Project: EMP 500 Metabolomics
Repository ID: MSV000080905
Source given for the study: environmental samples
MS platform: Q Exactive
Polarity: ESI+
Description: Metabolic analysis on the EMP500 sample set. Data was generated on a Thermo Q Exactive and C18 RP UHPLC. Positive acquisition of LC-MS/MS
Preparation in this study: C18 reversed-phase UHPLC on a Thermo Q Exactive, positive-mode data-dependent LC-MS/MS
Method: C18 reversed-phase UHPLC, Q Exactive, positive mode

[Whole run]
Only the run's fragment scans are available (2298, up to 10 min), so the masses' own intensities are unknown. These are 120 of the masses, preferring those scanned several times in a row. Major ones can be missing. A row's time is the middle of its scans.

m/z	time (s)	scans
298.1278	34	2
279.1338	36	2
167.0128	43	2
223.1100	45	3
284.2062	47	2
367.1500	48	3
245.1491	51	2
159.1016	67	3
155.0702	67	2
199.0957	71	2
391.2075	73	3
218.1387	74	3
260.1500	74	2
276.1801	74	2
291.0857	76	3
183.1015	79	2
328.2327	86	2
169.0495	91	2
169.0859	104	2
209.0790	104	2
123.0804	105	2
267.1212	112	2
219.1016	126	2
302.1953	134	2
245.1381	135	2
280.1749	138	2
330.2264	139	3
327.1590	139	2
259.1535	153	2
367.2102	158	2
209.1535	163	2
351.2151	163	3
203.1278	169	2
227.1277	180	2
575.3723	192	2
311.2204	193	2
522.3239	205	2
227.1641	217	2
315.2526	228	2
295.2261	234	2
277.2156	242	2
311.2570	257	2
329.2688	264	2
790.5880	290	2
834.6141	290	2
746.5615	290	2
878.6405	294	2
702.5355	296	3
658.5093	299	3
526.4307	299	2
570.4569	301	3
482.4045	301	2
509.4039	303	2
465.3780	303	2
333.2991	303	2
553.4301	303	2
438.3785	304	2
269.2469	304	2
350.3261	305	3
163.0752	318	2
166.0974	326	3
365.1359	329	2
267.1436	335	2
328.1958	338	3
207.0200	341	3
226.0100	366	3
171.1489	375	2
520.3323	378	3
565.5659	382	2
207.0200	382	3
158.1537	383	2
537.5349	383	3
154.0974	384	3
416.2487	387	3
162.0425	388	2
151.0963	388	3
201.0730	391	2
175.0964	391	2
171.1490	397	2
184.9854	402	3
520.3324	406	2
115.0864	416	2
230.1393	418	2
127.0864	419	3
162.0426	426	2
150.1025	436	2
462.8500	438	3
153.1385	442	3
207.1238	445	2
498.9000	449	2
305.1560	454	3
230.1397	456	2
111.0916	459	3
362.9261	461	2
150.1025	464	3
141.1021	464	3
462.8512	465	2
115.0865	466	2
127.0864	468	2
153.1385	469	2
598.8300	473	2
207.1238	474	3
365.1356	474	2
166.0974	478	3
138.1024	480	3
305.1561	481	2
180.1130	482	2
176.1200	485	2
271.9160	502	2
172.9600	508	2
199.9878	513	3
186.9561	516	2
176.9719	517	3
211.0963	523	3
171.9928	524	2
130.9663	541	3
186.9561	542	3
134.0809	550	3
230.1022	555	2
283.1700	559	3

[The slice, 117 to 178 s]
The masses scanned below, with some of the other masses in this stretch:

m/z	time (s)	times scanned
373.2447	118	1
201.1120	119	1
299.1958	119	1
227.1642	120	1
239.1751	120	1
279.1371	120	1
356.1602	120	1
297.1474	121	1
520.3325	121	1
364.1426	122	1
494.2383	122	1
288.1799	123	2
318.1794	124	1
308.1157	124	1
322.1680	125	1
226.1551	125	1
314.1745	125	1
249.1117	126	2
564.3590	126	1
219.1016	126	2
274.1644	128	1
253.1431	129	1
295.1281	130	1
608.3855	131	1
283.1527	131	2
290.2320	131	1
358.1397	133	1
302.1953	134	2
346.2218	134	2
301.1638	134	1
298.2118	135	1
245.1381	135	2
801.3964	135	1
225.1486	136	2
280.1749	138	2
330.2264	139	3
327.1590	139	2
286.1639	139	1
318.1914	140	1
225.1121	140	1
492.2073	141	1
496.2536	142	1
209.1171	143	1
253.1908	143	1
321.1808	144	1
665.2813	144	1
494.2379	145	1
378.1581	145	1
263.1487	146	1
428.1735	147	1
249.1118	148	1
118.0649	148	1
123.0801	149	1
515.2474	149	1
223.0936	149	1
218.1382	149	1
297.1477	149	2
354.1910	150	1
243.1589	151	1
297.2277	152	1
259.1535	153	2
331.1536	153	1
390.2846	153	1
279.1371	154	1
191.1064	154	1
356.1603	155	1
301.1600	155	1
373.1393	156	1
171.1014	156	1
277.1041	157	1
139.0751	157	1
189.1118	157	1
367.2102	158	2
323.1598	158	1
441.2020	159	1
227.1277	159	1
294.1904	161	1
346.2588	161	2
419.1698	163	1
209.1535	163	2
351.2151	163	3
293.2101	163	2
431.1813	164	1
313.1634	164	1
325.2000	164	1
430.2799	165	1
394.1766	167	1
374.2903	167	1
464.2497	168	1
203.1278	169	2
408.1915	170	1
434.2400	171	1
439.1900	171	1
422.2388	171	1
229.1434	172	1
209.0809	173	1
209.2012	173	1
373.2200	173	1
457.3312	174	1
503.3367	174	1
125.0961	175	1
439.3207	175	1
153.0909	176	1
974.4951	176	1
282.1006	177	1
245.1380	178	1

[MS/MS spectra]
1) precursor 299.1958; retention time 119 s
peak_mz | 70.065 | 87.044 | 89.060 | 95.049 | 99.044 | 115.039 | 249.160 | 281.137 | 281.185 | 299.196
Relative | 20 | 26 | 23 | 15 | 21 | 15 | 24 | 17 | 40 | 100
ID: Ion formula probably C15H27N2O4+.
Assigned peaks: m/z 70.065 C4H8N+ | m/z 87.044 C4H7O2+ | m/z 95.049 C6H7O+ | m/z 99.044 C5H7O2+ | m/z 115.039 C5H7O3+ | m/z 249.160 C14H21N2O2+ | m/z 281.185 C15H25N2O3+ (H2O lost) | m/z 299.196 C15H27N2O4+ (precursor)

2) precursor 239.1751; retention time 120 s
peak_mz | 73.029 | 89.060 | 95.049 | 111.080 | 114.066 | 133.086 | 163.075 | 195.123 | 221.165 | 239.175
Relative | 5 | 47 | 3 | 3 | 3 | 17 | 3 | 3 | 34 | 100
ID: Composition C13H23N2O2+; not identified further.
Assigned peaks: m/z 73.029 C3H5O2+ | m/z 95.049 C6H7O+ | m/z 111.080 C7H11O+ | m/z 221.165 C13H21N2O+ (H2O lost) | m/z 239.175 C13H23N2O2+ (precursor)

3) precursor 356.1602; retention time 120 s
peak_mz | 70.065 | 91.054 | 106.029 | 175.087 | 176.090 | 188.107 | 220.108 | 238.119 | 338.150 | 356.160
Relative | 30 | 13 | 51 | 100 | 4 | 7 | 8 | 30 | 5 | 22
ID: Likely formula C19H21N3O4 ([M+H]+, ion C19H22N3O4+).
Assigned peaks: m/z 70.065 C4H8N+ | m/z 91.054 C7H7+ | m/z 106.029 C6H4NO+ | m/z 175.087 C10H11N2O+ | m/z 188.107 C12H14NO+ | m/z 220.108 C11H14N3O2+ | m/z 238.119 C11H16N3O3+ | m/z 338.150 C19H20N3O3+ (H2O lost) | m/z 356.160 C19H22N3O4+ (precursor)

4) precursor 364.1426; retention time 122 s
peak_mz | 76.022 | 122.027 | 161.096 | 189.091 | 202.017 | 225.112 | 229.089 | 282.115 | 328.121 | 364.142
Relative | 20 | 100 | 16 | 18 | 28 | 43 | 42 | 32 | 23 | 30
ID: Likely formula C15H25NO7S ([M+H]+, ion C15H26NO7S+). Class: Carboxylic acids and derivatives.
Assigned peaks: m/z 76.022 C2H6NS+ | m/z 122.027 C3H8NO2S+ | m/z 161.096 C11H13O+ | m/z 189.091 C12H13O2+ | m/z 202.017 C7H8NO4S+ | m/z 225.112 C12H17O4+ | m/z 229.089 C11H17O3S+ | m/z 282.115 C14H20NO3S+ | m/z 328.121 C15H22NO5S+ (2 H2O lost) | m/z 364.142 C15H26NO7S+ (precursor)

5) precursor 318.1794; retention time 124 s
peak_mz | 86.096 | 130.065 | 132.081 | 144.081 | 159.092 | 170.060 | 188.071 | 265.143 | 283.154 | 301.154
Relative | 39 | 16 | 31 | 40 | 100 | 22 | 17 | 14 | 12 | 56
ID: Likely formula C17H23N3O3 ([M+H]+, ion C17H24N3O3+).
Structure candidates for C17H23N3O3 [M+H]+, most likely first: CC(C)CC(NC(=O)C(N)Cc1c[nH]c2ccccc12)C(=O)O (0.19) | tryptophylisoleucine, CCC(C)C(NC(=O)C(N)Cc1c[nH]c2ccccc12)C(=O)O (0.08) | not listed (0.73)
Assigned peaks: m/z 86.096 C5H12N+ | m/z 130.065 C9H8N+ | m/z 132.081 C9H10N+ | m/z 144.081 C10H10N+ | m/z 159.092 C10H11N2+ | m/z 170.060 C11H8NO+ | m/z 188.071 C11H10NO2+ | m/z 265.143 C13H19N3O3+• | m/z 301.154 C17H21N2O3+ (NH3 lost)

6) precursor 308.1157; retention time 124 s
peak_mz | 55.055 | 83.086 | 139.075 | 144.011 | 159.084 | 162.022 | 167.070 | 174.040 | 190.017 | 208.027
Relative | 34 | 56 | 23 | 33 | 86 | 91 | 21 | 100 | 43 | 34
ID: Ion formula probably C12H22NO6S+.
Assigned peaks: m/z 55.055 C4H7+ | m/z 83.086 C6H11+ | m/z 139.075 C8H11O2+ | m/z 144.011 C5H6NO2S+ | m/z 159.084 C8H15OS+ | m/z 162.022 C5H8NO3S+ | m/z 167.070 C9H11O3+ | m/z 174.040 C6H8NO5+ | m/z 190.017 C6H8NO4S+ | m/z 208.027 C6H10NO5S+

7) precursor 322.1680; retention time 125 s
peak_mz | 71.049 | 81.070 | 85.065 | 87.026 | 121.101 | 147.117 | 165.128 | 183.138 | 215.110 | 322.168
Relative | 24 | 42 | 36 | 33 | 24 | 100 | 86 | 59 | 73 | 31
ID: Likely formula C14H27NO5S ([M+H]+, ion C14H28NO5S+). Class: Carboxylic acids and derivatives.
Assigned peaks: m/z 71.049 C4H7O+ | m/z 81.070 C6H9+ | m/z 85.065 C5H9O+ | m/z 87.026 C4H7S+ | m/z 121.101 C9H13+ | m/z 147.117 C11H15+ | m/z 165.128 C11H17O+ | m/z 183.138 C11H19O2+ | m/z 215.110 C11H19O2S+ | m/z 322.168 C14H28NO5S+ (precursor)

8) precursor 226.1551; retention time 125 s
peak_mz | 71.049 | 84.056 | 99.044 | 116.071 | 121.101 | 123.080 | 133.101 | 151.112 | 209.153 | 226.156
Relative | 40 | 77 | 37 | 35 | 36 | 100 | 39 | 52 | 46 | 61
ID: Fragments with one fitting formula: 133.101 C10H13+, 121.101 C9H13+, 116.071 C5H10NO2+, 71.049 C4H7O+. Ranked ion formulas (unconfirmed): C11H20N3O2+, score 0.24.

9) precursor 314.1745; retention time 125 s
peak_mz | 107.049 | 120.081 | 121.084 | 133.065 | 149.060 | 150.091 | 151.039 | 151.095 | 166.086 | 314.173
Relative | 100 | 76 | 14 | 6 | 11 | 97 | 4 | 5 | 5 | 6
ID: Composition C19H24NO3+; not identified further.
Assigned peaks: m/z 107.049 C7H7O+ | m/z 120.081 C8H10N+ | m/z 133.065 C9H9O+ | m/z 149.060 C9H9O2+ | m/z 150.091 C9H12NO+ | m/z 151.039 C8H7O3+ | m/z 166.086 C9H12NO2+ | m/z 314.173 C19H24NO3+ (precursor)

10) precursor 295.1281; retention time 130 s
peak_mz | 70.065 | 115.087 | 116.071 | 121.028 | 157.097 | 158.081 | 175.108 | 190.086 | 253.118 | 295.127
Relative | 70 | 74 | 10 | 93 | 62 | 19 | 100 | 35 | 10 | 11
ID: Composition C14H19N2O5+; not identified further. Class: Carboxylic acids and derivatives.
Assigned peaks: m/z 70.065 C4H8N+ | m/z 115.087 C5H11N2O+ | m/z 116.071 C5H10NO2+ | m/z 121.028 C7H5O2+ | m/z 157.097 C7H13N2O2+ | m/z 158.081 C7H12NO3+ | m/z 175.108 C7H15N2O3+ | m/z 190.086 C11H12NO2+ | m/z 253.118 C12H17N2O4+ (C2H2O lost) | m/z 295.127 C14H19N2O5+ (precursor)

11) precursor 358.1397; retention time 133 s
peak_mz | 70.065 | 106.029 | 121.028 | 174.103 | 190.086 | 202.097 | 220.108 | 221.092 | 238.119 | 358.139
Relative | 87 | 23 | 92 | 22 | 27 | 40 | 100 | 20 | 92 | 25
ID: Likely formula C18H19N3O5 ([M+H]+, ion C18H20N3O5+). Class: Carboxylic acids and derivatives.
Assigned peaks: m/z 70.065 C4H8N+ | m/z 106.029 C6H4NO+ | m/z 121.028 C7H5O2+ | m/z 174.103 C10H12N3+ | m/z 190.086 C11H12NO2+ | m/z 202.097 C11H12N3O+ | m/z 220.108 C11H14N3O2+ | m/z 221.092 C11H13N2O3+ | m/z 238.119 C11H16N3O3+ | m/z 358.139 C18H20N3O5+ (precursor)

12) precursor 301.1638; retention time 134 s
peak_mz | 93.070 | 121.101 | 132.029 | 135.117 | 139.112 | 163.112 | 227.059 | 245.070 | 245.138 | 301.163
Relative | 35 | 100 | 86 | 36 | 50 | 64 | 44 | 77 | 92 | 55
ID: Composition C15H25O6+; not identified further.
Assigned peaks: m/z 93.070 C7H9+ | m/z 121.101 C9H13+ | m/z 135.117 C10H15+ | m/z 139.112 C9H15O+ | m/z 163.112 C11H15O+ | m/z 245.138 C12H21O5+ (C3H4O lost) | m/z 301.163 C15H25O6+ (precursor)

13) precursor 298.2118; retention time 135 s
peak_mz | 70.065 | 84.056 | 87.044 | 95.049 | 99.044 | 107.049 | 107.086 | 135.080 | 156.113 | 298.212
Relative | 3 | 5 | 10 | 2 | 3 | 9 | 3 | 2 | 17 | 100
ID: Ranked ion formulas (unconfirmed): C15H28N3O3+, score 0.88. Top candidate: [M+H]+ of C15H27N3O3. Under C15H28N3O3+: assigned ions: 156.113 C7H14N3O+, 135.080 C9H11O+, 107.086 C8H11+, 107.049 C7H7O+, 99.044 C5H7O2+, 95.049 C6H7O+, 87.044 C4H7O2+, 84.056 C3H6N3+, 70.065 C4H8N+.

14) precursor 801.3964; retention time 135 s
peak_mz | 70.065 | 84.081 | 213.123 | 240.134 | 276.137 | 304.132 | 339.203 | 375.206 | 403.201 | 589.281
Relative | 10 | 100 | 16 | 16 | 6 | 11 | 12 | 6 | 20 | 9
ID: Fragments with one fitting formula: 84.081 C5H10N+, 70.065 C4H8N+. Commonly read as 84.081 (lysine or pipecolate immonium), though other structures fit.

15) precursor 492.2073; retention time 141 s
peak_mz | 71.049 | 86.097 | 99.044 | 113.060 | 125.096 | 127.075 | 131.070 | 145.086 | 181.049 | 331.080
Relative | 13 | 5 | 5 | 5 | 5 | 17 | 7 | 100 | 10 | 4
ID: Likely formula C21H30O12 ([M+NH4]+, ion C21H34NO12+). This scan alone may not settle the call.
Assigned peaks: m/z 71.049 C4H7O+ | m/z 99.044 C5H7O2+ | m/z 113.060 C6H9O2+ | m/z 125.096 C8H13O+ | m/z 127.075 C7H11O2+ | m/z 131.070 C6H11O3+ | m/z 145.086 C7H13O3+ | m/z 181.049 C9H9O4+

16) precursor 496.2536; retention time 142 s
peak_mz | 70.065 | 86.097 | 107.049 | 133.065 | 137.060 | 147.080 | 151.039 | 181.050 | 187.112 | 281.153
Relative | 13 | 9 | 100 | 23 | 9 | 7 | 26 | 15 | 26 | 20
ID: Likely formula C25H34O9 ([M+NH4]+, ion C25H38NO9+).
Structure candidates for C25H34O9 [M+NH4]+, most likely first: OCC1OC(OC(CCc2ccc(O)cc2)CC(O)CCc2ccc(O)cc2)C(O)C(O)C1O (0.52) | OCC1OC(OC(CCc2ccc(O)cc2)C(O)CCCc2ccc(O)cc2)C(O)C(O)C1O (0.06) | not listed (0.42)
Assigned peaks: m/z 107.049 C7H7O+ | m/z 133.065 C9H9O+ | m/z 137.060 C8H9O2+ | m/z 147.080 C10H11O+ | m/z 151.039 C8H7O3+ | m/z 181.050 C9H9O4+ | m/z 187.112 C13H15O+

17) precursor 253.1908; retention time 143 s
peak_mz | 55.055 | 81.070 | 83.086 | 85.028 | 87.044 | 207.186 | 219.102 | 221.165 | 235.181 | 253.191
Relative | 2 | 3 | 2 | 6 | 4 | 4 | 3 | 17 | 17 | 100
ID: Composition C14H25N2O2+; not identified further.
Assigned peaks: m/z 55.055 C4H7+ | m/z 81.070 C6H9+ | m/z 83.086 C6H11+ | m/z 85.028 C4H5O2+ | m/z 87.044 C4H7O2+ | m/z 207.186 C13H23N2+ (CH2O2 lost) | m/z 221.165 C13H21N2O+ (CH4O lost) | m/z 235.181 C14H23N2O+ (H2O lost) | m/z 253.191 C14H25N2O2+ (precursor)

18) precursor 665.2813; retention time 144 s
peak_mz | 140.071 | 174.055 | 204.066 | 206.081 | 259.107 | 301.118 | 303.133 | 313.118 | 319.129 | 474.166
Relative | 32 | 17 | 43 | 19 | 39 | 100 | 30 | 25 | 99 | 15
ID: Ion formula probably C34H41N4O10+.
Assigned peaks: m/z 140.071 C7H10NO2+ | m/z 174.055 C10H8NO2+ | m/z 204.066 C11H10NO3+ | m/z 206.081 C11H12NO3+ | m/z 259.107 C14H15N2O3+ | m/z 301.118 C16H17N2O4+ | m/z 303.133 C16H19N2O4+ | m/z 313.118 C17H17N2O4+ | m/z 319.129 C16H19N2O5+ | m/z 474.166 C26H24N3O6+

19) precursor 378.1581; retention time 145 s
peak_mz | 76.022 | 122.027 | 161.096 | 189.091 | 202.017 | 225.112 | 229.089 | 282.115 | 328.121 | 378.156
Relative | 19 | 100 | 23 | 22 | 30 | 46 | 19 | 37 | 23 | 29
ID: Likely formula C16H27NO7S ([M+H]+, ion C16H28NO7S+). Class: Carboxylic acids and derivatives.
Assigned peaks: m/z 76.022 C2H6NS+ | m/z 122.027 C3H8NO2S+ | m/z 161.096 C11H13O+ | m/z 189.091 C12H13O2+ | m/z 202.017 C7H8NO4S+ | m/z 225.112 C12H17O4+ | m/z 229.089 C11H17O3S+ | m/z 282.115 C14H20NO3S+ | m/z 328.121 C15H22NO5S+ | m/z 378.156 C16H28NO7S+ (precursor)

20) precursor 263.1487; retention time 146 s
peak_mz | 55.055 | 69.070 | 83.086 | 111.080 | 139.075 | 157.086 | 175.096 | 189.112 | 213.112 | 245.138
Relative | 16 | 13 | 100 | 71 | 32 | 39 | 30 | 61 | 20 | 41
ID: Likely formula C12H22O6 ([M+H]+, ion C12H23O6+).
Assigned peaks: m/z 55.055 C4H7+ | m/z 69.070 C5H9+ | m/z 83.086 C6H11+ | m/z 111.080 C7H11O+ | m/z 139.075 C8H11O2+ | m/z 157.086 C8H13O3+ | m/z 175.096 C8H15O4+ (C4H8O2 lost) | m/z 189.112 C9H17O4+ (C3H6O2 lost) | m/z 213.112 C11H17O4+ | m/z 245.138 C12H21O5+ (H2O lost)

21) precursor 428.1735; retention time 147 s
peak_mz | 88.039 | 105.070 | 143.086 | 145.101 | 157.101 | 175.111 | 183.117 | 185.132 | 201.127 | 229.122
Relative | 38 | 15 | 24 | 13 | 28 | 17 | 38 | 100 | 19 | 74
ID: Likely formula C20H29NO7S ([M+H]+, ion C20H30NO7S+).
Assigned peaks: m/z 88.039 C3H6NO2+ | m/z 105.070 C8H9+ | m/z 143.086 C11H11+ | m/z 145.101 C11H13+ | m/z 157.101 C12H13+ | m/z 175.111 C12H15O+ | m/z 183.117 C14H15+ | m/z 185.132 C14H17+ | m/z 201.127 C14H17O+ | m/z 229.122 C15H17O2+

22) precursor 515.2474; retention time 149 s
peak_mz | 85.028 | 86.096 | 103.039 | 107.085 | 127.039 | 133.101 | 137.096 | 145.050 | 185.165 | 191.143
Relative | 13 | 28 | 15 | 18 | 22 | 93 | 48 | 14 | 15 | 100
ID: Neutral losses: C12H20O10 to 191.143. Fragments with one fitting formula: 133.101 C10H13+, 107.085 C8H11+, 103.039 C4H7O3+, 86.096 C5H12N+, 85.028 C4H5O2+. Commonly read as 86.096 (leucine or isoleucine immonium), though other structures fit.

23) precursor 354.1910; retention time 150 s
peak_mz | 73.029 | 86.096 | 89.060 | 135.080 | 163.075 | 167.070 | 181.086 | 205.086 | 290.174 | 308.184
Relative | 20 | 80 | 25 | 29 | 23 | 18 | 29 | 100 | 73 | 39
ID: Likely formula C18H27NO6 ([M+H]+, ion C18H28NO6+). Class: Carboxylic acids and derivatives.
Structure candidates for C18H27NO6 [M+H]+, most likely first: CCC(C)C(NC(=O)CC1CCC(=O)C1CC=CCC(=O)O)C(=O)O (0.47) | not listed (0.53)
Assigned peaks: m/z 73.029 C3H5O2+ | m/z 86.096 C5H12N+ | m/z 89.060 C4H9O2+ | m/z 135.080 C9H11O+ | m/z 163.075 C10H11O2+ | m/z 167.070 C9H11O3+ | m/z 181.086 C10H13O3+ | m/z 205.086 C12H13O3+ | m/z 290.174 C17H24NO3+ (CH2O2 + H2O lost) | m/z 308.184 C17H26NO4+ (CH2O2 lost)

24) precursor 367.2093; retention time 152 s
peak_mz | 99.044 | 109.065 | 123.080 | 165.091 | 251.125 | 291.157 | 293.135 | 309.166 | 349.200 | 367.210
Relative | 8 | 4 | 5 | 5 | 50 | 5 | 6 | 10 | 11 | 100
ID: Likely formula C18H32O6 ([M+Na]+, ion C18H32NaO6+). Another ion of the same compound would help confirm this.
Assigned peaks: m/z 99.044 C5H7O2+ | m/z 109.065 C7H9O+ | m/z 123.080 C8H11O+ | m/z 165.091 C10H13O2+ | m/z 251.125 C12H20NaO4+ | m/z 291.157 C15H24NaO4+ (C3H8O2 lost) | m/z 293.135 C14H22NaO5+ (C4H10O lost) | m/z 309.166 C15H26NaO5+ (C3H6O lost) | m/z 349.200 C18H30NaO5+ (H2O lost) | m/z 367.210 C18H32NaO6+ (precursor)

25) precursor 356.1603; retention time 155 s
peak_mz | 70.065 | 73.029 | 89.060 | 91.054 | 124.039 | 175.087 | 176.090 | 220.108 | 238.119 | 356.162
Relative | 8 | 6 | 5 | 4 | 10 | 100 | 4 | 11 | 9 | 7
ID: Likely formula C19H21N3O4 ([M+H]+, ion C19H22N3O4+).
Assigned peaks: m/z 70.065 C4H8N+ | m/z 73.029 C3H5O2+ | m/z 91.054 C7H7+ | m/z 124.039 C6H6NO2+ | m/z 175.087 C10H11N2O+ | m/z 220.108 C11H14N3O2+ | m/z 238.119 C11H16N3O3+ | m/z 356.162 C19H22N3O4+ (precursor)

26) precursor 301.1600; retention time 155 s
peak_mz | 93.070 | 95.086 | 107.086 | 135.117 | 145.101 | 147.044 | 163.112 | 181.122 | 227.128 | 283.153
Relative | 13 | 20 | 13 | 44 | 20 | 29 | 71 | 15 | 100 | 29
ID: Fragments with one fitting formula: 135.117 C10H15+, 107.086 C8H11+, 95.086 C7H11+, 93.070 C7H9+.

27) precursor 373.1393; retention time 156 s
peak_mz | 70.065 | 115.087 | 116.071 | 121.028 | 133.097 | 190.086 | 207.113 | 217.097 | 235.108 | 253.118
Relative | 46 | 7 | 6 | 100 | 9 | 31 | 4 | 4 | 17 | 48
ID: Likely formula C19H20N2O6 ([M+H]+, ion C19H21N2O6+). Class: Benzene and substituted derivatives.
Structure candidates for C19H20N2O6 [M+H]+, most likely first: 2,5-bis[(2-hydroxybenzoyl)amino]pentanoic acid, O=C(NCCCC(NC(=O)c1ccccc1O)C(=O)O)c1ccccc1O (0.27) | 2,5-bis[(4-hydroxybenzoyl)amino]pentanoic acid, O=C(NCCCC(NC(=O)c1ccc(O)cc1)C(=O)O)c1ccc(O)cc1 (0.04) | not listed (0.69)
Assigned peaks: m/z 70.065 C4H8N+ | m/z 115.087 C5H11N2O+ | m/z 116.071 C5H10NO2+ | m/z 121.028 C7H5O2+ | m/z 133.097 C5H13N2O2+ | m/z 190.086 C11H12NO2+ | m/z 207.113 C11H15N2O2+ | m/z 235.108 C12H15N2O3+ | m/z 253.118 C12H17N2O4+

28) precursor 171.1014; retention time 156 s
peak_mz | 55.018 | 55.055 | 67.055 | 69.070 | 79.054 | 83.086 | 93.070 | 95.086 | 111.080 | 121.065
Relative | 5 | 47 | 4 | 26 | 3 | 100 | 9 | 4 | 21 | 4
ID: Level 3: related to the [M+H-H2O]+ ion of Suberic acid, O=C(O)CCCCCCC(=O)O, with +CH2 (+14.0157 Da). Ion formula C9H15O3+. Likely change: one more CH2 (methylated form or homolog).
Assigned peaks: m/z 55.018 C3H3O+ | m/z 55.055 C4H7+ | m/z 67.055 C5H7+ | m/z 69.070 C5H9+ | m/z 79.054 C6H7+ (C3H8O3 lost) | m/z 83.086 C6H11+ (C3H4O3 lost) | m/z 93.070 C7H9+ (C2H6O3 lost) | m/z 95.086 C7H11+ (C2H4O3 lost) | m/z 111.080 C7H11O+ (C2H4O2 lost) | m/z 121.065 C8H9O+

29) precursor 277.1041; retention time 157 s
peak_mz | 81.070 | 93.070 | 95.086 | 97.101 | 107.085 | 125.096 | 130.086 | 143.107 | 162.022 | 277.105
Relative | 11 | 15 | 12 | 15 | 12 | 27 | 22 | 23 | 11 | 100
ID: Fragments with one fitting formula: 125.096 C8H13O+, 107.085 C8H11+, 97.101 C7H13+, 95.086 C7H11+, 93.070 C7H9+, 81.070 C6H9+. Ranked ion formulas (unconfirmed): C10H17N2O7+, score 0.13.

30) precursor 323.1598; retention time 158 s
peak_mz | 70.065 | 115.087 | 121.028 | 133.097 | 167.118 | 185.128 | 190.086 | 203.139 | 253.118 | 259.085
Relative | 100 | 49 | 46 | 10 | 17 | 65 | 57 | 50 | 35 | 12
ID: Likely formula C16H22N2O5 ([M+H]+, ion C16H23N2O5+). Class: Carboxylic acids and derivatives.
Assigned peaks: m/z 70.065 C4H8N+ | m/z 115.087 C5H11N2O+ | m/z 121.028 C7H5O2+ | m/z 133.097 C5H13N2O2+ | m/z 167.118 C9H15N2O+ | m/z 185.128 C9H17N2O2+ | m/z 190.086 C11H12NO2+ | m/z 203.139 C9H19N2O3+ | m/z 253.118 C12H17N2O4+ (C4H6O lost) | m/z 259.085 C14H13NO4+•

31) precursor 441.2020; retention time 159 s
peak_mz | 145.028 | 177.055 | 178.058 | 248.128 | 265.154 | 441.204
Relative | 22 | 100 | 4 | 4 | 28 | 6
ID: Putatively Diferuloyl putrescine (C24H28N2O6, [M+H]+): c1(O)ccc(C=CC(=O)NCCCCNC(=O)C=Cc2ccc(O)c(OC)c2)cc1OC. (Benzenoids > Phenols).
Assigned peaks: m/z 145.028 C9H5O2+ | m/z 177.055 C10H9O3+ feruloyl acylium | m/z 248.128 C14H18NO3+ from *CCCCNC(=O)C=Cc1ccc(O)c(OC)c1 | m/z 265.154 C14H21N2O3+ from *NCCCCNC(=O)C=Cc1ccc(O)c(OC)c1 | m/z 441.204 C24H29N2O6+ (precursor)

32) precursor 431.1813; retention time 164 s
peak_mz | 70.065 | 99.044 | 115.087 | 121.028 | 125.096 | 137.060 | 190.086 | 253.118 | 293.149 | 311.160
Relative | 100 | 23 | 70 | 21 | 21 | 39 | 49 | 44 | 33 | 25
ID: Fragments with one fitting formula: 115.087 C5H11N2O+, 70.065 C4H8N+. Commonly read as 70.065 (proline immonium), though other structures fit. Ranked ion formulas (unconfirmed): C22H27N2O7+, score 0.40.

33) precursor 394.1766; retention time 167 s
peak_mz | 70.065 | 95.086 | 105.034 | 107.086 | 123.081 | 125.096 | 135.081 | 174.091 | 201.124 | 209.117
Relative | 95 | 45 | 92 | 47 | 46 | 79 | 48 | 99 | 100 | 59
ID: Likely formula C22H23N3O4 ([M+H]+, ion C22H24N3O4+). This scan alone may not settle the call.
Structure candidates for C22H23N3O4 [M+H]+, most likely first: O=C(Cc1c[nH]c2ccccc12)NC(CCCNC(=O)c1ccccc1)C(=O)O (in silico) (0.10) | O=C(Cc1c[nH]c2ccccc12)NCCCC(NC(=O)c1ccccc1)C(=O)O (in silico) (0.06) | not listed (0.84)
Assigned peaks: m/z 70.065 C4H8N+ | m/z 95.086 C7H11+ | m/z 105.034 C7H5O+ | m/z 107.086 C8H11+ | m/z 123.081 C8H11O+ | m/z 125.096 C8H13O+ | m/z 135.081 C9H11O+ | m/z 174.091 C11H12NO+ | m/z 201.124 C9H17N2O3+ | m/z 209.117 C12H17O3+

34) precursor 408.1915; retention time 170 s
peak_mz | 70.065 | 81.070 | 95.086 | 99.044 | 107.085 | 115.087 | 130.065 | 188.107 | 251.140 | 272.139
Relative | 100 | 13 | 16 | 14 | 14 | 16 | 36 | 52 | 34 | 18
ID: Ranked ion formulas (unconfirmed): C23H26N3O4+, score 0.56. Top candidate: [M+H]+ of C23H25N3O4. Under C23H26N3O4+: fragment formulas: 272.139 C15H18N3O2+, 251.140 C13H19N2O3+, 188.107 C12H14NO+, 130.065 C9H8N+, 115.087 C5H11N2O+, 107.085 C8H11+, 99.044 C5H7O2+, 95.086 C7H11+, 81.070 C6H9+, 70.065 C4H8N+.

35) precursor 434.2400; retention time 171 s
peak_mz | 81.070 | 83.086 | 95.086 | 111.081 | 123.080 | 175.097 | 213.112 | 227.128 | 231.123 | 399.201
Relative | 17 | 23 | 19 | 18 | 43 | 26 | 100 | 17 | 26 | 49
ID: Likely formula C20H32O9 ([M+NH4]+, ion C20H36NO9+).
Assigned peaks: m/z 81.070 C6H9+ | m/z 83.086 C6H11+ | m/z 95.086 C7H11+ | m/z 111.081 C7H11O+ | m/z 123.080 C8H11O+ | m/z 175.097 C8H15O4+ | m/z 213.112 C11H17O4+ | m/z 227.128 C12H19O4+ | m/z 231.123 C11H19O5+ | m/z 399.201 C20H31O8+ (H2O + NH3 lost)

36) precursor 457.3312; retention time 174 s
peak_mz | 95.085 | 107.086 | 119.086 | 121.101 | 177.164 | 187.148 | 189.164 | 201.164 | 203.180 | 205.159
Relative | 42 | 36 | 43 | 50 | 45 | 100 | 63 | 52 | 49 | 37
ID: Composition C29H45O4+; not identified further.
Assigned peaks: m/z 95.085 C7H11+ | m/z 107.086 C8H11+ | m/z 119.086 C9H11+ | m/z 121.101 C9H13+ | m/z 177.164 C13H21+ | m/z 187.148 C14H19+ | m/z 189.164 C14H21+ | m/z 201.164 C15H21+ | m/z 203.180 C15H23+ | m/z 205.159 C14H21O+

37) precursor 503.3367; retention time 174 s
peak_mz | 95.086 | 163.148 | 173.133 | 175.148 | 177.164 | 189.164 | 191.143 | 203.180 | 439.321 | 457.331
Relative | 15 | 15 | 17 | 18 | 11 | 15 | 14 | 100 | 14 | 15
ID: Likely Medicagenic acid, CC1(C)CCC2(C(=O)O)CCC3(C)C(=CCC4C5(C)CC(O)C(O)C(C)(C(=O)O)C5CCC43C)C2C1 or a close isomer (C30H46O6, [M+H]+). Class: Prenol lipids.
Structure candidates for C30H46O6 [M+H]+, most likely first: Medicagenic acid, CC1(C)CCC2(C(=O)O)CCC3(C)C(=CCC4C5(C)CC(O)C(O)C(C)(C(=O)O)C5CCC43C)C2C1 (0.35) | not listed (0.65)
Assigned peaks: m/z 95.086 C7H11+ | m/z 163.148 C12H19+ | m/z 173.133 C13H17+ | m/z 175.148 C13H19+ | m/z 177.164 C13H21+ | m/z 189.164 C14H21+ | m/z 191.143 C13H19O+ | m/z 203.180 C15H23+ | m/z 439.321 C29H43O3+ (CH2O2 + H2O lost) | m/z 457.331 C29H45O4+ (CH2O2 lost)

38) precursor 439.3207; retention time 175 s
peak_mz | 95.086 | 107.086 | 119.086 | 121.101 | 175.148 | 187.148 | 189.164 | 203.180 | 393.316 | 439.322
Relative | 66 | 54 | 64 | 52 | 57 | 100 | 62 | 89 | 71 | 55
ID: Level 3: related to the [M+H]+ ion of 3-Hydroxy-11-ursen-28,13-olide, CC1CCC23CCC4(C)C5(C)CCC6C(C)(C)C(O)CCC6(C)C5C=CC4(OC2=O)C3C1C, with -CH4 (-16.0313 Da). That gives C29H42O3 ([M+H]+). The scaffold is a hypothesis.
Assigned peaks: m/z 95.086 C7H11+ | m/z 107.086 C8H11+ | m/z 119.086 C9H11+ | m/z 121.101 C9H13+ | m/z 175.148 C13H19+ | m/z 187.148 C14H19+ | m/z 189.164 C14H21+ | m/z 203.180 C15H23+ | m/z 393.316 C28H41O+ (CH2O2 lost) | m/z 439.322 C29H43O3+ (precursor)

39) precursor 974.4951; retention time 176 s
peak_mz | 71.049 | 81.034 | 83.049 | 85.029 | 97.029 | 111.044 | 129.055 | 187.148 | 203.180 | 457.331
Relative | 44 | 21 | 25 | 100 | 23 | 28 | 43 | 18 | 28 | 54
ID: [M+NH4]+ of C47H72O20; a weak lead is CC1OC(OC2C(OC(=O)C34CCC(C)(C)CC3C3=CCC5C6(C)CC(O)C(OC7OC(C(=O)O)C(O)C(O)C7O)C(C)(C(=O)O)C6CCC5(C)C3(C)CC4)OCC(O)C2O)C(O)C(O)C1O or something close to it. Class: Prenol lipids.
Structure candidates for C47H72O20 [M+NH4]+, most likely first: CC1OC(OC2C(OC(=O)C34CCC(C)(C)CC3C3=CCC5C6(C)CC(O)C(OC7OC(C(=O)O)C(O)C(O)C7O)C(C)(C(=O)O)C6CCC5(C)C3(C)CC4)OCC(O)C2O)C(O)C(O)C1O (0.39) | not listed (0.61)
Assigned peaks: m/z 71.049 C4H7O+ | m/z 81.034 C5H5O+ | m/z 83.049 C5H7O+ | m/z 85.029 C4H5O2+ | m/z 97.029 C5H5O2+ | m/z 111.044 C6H7O2+ | m/z 129.055 C6H9O3+ | m/z 187.148 C14H19+ | m/z 203.180 C15H23+ | m/z 457.331 C29H45O4+

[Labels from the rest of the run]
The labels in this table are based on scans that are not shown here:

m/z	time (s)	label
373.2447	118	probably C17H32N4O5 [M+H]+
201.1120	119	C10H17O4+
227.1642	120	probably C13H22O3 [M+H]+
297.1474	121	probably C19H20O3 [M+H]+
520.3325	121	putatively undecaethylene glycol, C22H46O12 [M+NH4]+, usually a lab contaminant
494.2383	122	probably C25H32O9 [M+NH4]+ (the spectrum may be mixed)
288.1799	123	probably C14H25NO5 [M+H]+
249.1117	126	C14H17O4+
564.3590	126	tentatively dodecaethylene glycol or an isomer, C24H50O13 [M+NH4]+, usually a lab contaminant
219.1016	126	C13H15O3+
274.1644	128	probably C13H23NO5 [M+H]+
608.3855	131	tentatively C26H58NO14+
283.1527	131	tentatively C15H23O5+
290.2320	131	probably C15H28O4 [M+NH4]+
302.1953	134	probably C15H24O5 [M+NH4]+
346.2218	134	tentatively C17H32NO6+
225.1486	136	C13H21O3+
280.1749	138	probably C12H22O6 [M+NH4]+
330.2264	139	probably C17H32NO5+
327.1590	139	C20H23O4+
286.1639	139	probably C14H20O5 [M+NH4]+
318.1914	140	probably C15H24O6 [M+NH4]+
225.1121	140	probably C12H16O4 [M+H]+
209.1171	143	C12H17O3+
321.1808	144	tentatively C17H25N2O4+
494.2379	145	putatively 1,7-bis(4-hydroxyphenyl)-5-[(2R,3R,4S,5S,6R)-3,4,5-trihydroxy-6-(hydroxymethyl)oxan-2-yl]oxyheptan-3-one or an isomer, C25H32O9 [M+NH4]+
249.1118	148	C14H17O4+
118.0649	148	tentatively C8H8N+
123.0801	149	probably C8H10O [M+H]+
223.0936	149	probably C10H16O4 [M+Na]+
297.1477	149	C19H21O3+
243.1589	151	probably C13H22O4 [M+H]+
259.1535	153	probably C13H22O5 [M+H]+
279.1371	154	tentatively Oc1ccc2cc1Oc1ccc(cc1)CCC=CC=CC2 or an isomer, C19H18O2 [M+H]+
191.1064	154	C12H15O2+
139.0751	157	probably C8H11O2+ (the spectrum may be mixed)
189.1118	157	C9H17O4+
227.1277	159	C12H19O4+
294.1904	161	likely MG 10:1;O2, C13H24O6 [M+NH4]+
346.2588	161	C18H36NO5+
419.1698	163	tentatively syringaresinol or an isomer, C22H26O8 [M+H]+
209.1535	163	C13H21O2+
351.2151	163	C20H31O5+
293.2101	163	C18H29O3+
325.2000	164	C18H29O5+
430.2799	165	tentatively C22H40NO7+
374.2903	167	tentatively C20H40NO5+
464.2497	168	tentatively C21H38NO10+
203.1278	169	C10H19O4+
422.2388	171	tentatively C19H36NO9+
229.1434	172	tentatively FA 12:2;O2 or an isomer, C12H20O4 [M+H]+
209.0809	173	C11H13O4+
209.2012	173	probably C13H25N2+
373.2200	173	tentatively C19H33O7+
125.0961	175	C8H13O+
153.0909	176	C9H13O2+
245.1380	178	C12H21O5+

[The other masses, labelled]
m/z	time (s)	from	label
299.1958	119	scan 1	tentatively C15H27N2O4+
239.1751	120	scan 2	C13H23N2O2+
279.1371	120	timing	probably [M+H-H2O]+ of the molecule that gives 297.1474 (C19H20O3)
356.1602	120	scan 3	probably C19H21N3O4 [M+H]+
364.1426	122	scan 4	probably C15H25NO7S [M+H]+
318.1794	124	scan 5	probably C17H23N3O3 [M+H]+
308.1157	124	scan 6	tentatively C12H22NO6S+
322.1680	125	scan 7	probably C14H27NO5S [M+H]+
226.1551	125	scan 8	unassigned
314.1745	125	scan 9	C19H24NO3+
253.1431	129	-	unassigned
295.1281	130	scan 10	C14H19N2O5+
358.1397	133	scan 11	probably C18H19N3O5 [M+H]+
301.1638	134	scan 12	C15H25O6+
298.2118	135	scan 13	unassigned
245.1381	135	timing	probably [M+H-H2O]+ of the molecule that gives 280.1749 (C12H22O6)
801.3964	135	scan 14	unassigned
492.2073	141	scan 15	probably C21H30O12 [M+NH4]+
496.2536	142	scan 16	probably C25H34O9 [M+NH4]+
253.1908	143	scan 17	C14H25N2O2+
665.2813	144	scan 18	tentatively C34H41N4O10+
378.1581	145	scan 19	probably C16H27NO7S [M+H]+
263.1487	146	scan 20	probably C12H22O6 [M+H]+
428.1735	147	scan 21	probably C20H29NO7S [M+H]+
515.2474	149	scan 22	unassigned
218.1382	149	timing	probably [M+NH4]+ of the molecule that gives 223.0936 (C10H16O4)
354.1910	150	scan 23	probably C18H27NO6 [M+H]+
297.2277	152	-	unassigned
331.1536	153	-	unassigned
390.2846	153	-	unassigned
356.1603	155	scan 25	probably C19H21N3O4 [M+H]+
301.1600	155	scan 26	unassigned
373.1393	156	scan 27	probably C19H20N2O6 [M+H]+
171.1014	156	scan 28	C9H15O3+
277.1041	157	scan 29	unassigned
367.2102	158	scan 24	probably C18H32O6 [M+Na]+
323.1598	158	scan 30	probably C16H22N2O5 [M+H]+
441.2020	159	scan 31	putatively Diferuloyl putrescine, C24H28N2O6 [M+H]+
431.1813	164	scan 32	unassigned
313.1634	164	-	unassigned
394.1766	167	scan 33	probably C22H23N3O4 [M+H]+
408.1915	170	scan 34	unassigned
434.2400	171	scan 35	probably C20H32O9 [M+NH4]+
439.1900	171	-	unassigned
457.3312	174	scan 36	C29H45O4+
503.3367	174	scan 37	likely Medicagenic acid or an isomer, C30H46O6 [M+H]+
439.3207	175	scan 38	probably C29H42O3 [M+H]+
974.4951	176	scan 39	tentatively CC1OC(OC2C(OC(=O)C34CCC(C)(C)CC3C3=CCC5C6(C)CC(O)C(OC7OC(C(=O)O)C(O)C(O)C7O)C(C)(C(=O)O)C6CCC5(C)C3(C)CC4)OCC(O)C2O)C(O)C(O)C1O or an isomer, C47H72O20 [M+NH4]+
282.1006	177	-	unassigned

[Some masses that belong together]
- At 121 s, 2 masses probably come from one molecule, C19H20O3: 297.1474 [M+H]+ and 279.1371 [M+H-H2O]+.
- At 138 s, 2 masses probably come from one molecule, C12H22O6: 280.1749 [M+NH4]+ and 245.1381 [M+H-H2O]+.
- At 149 s, 2 masses probably come from one molecule, C10H16O4: 223.0936 [M+Na]+ and 218.1382 [M+NH4]+.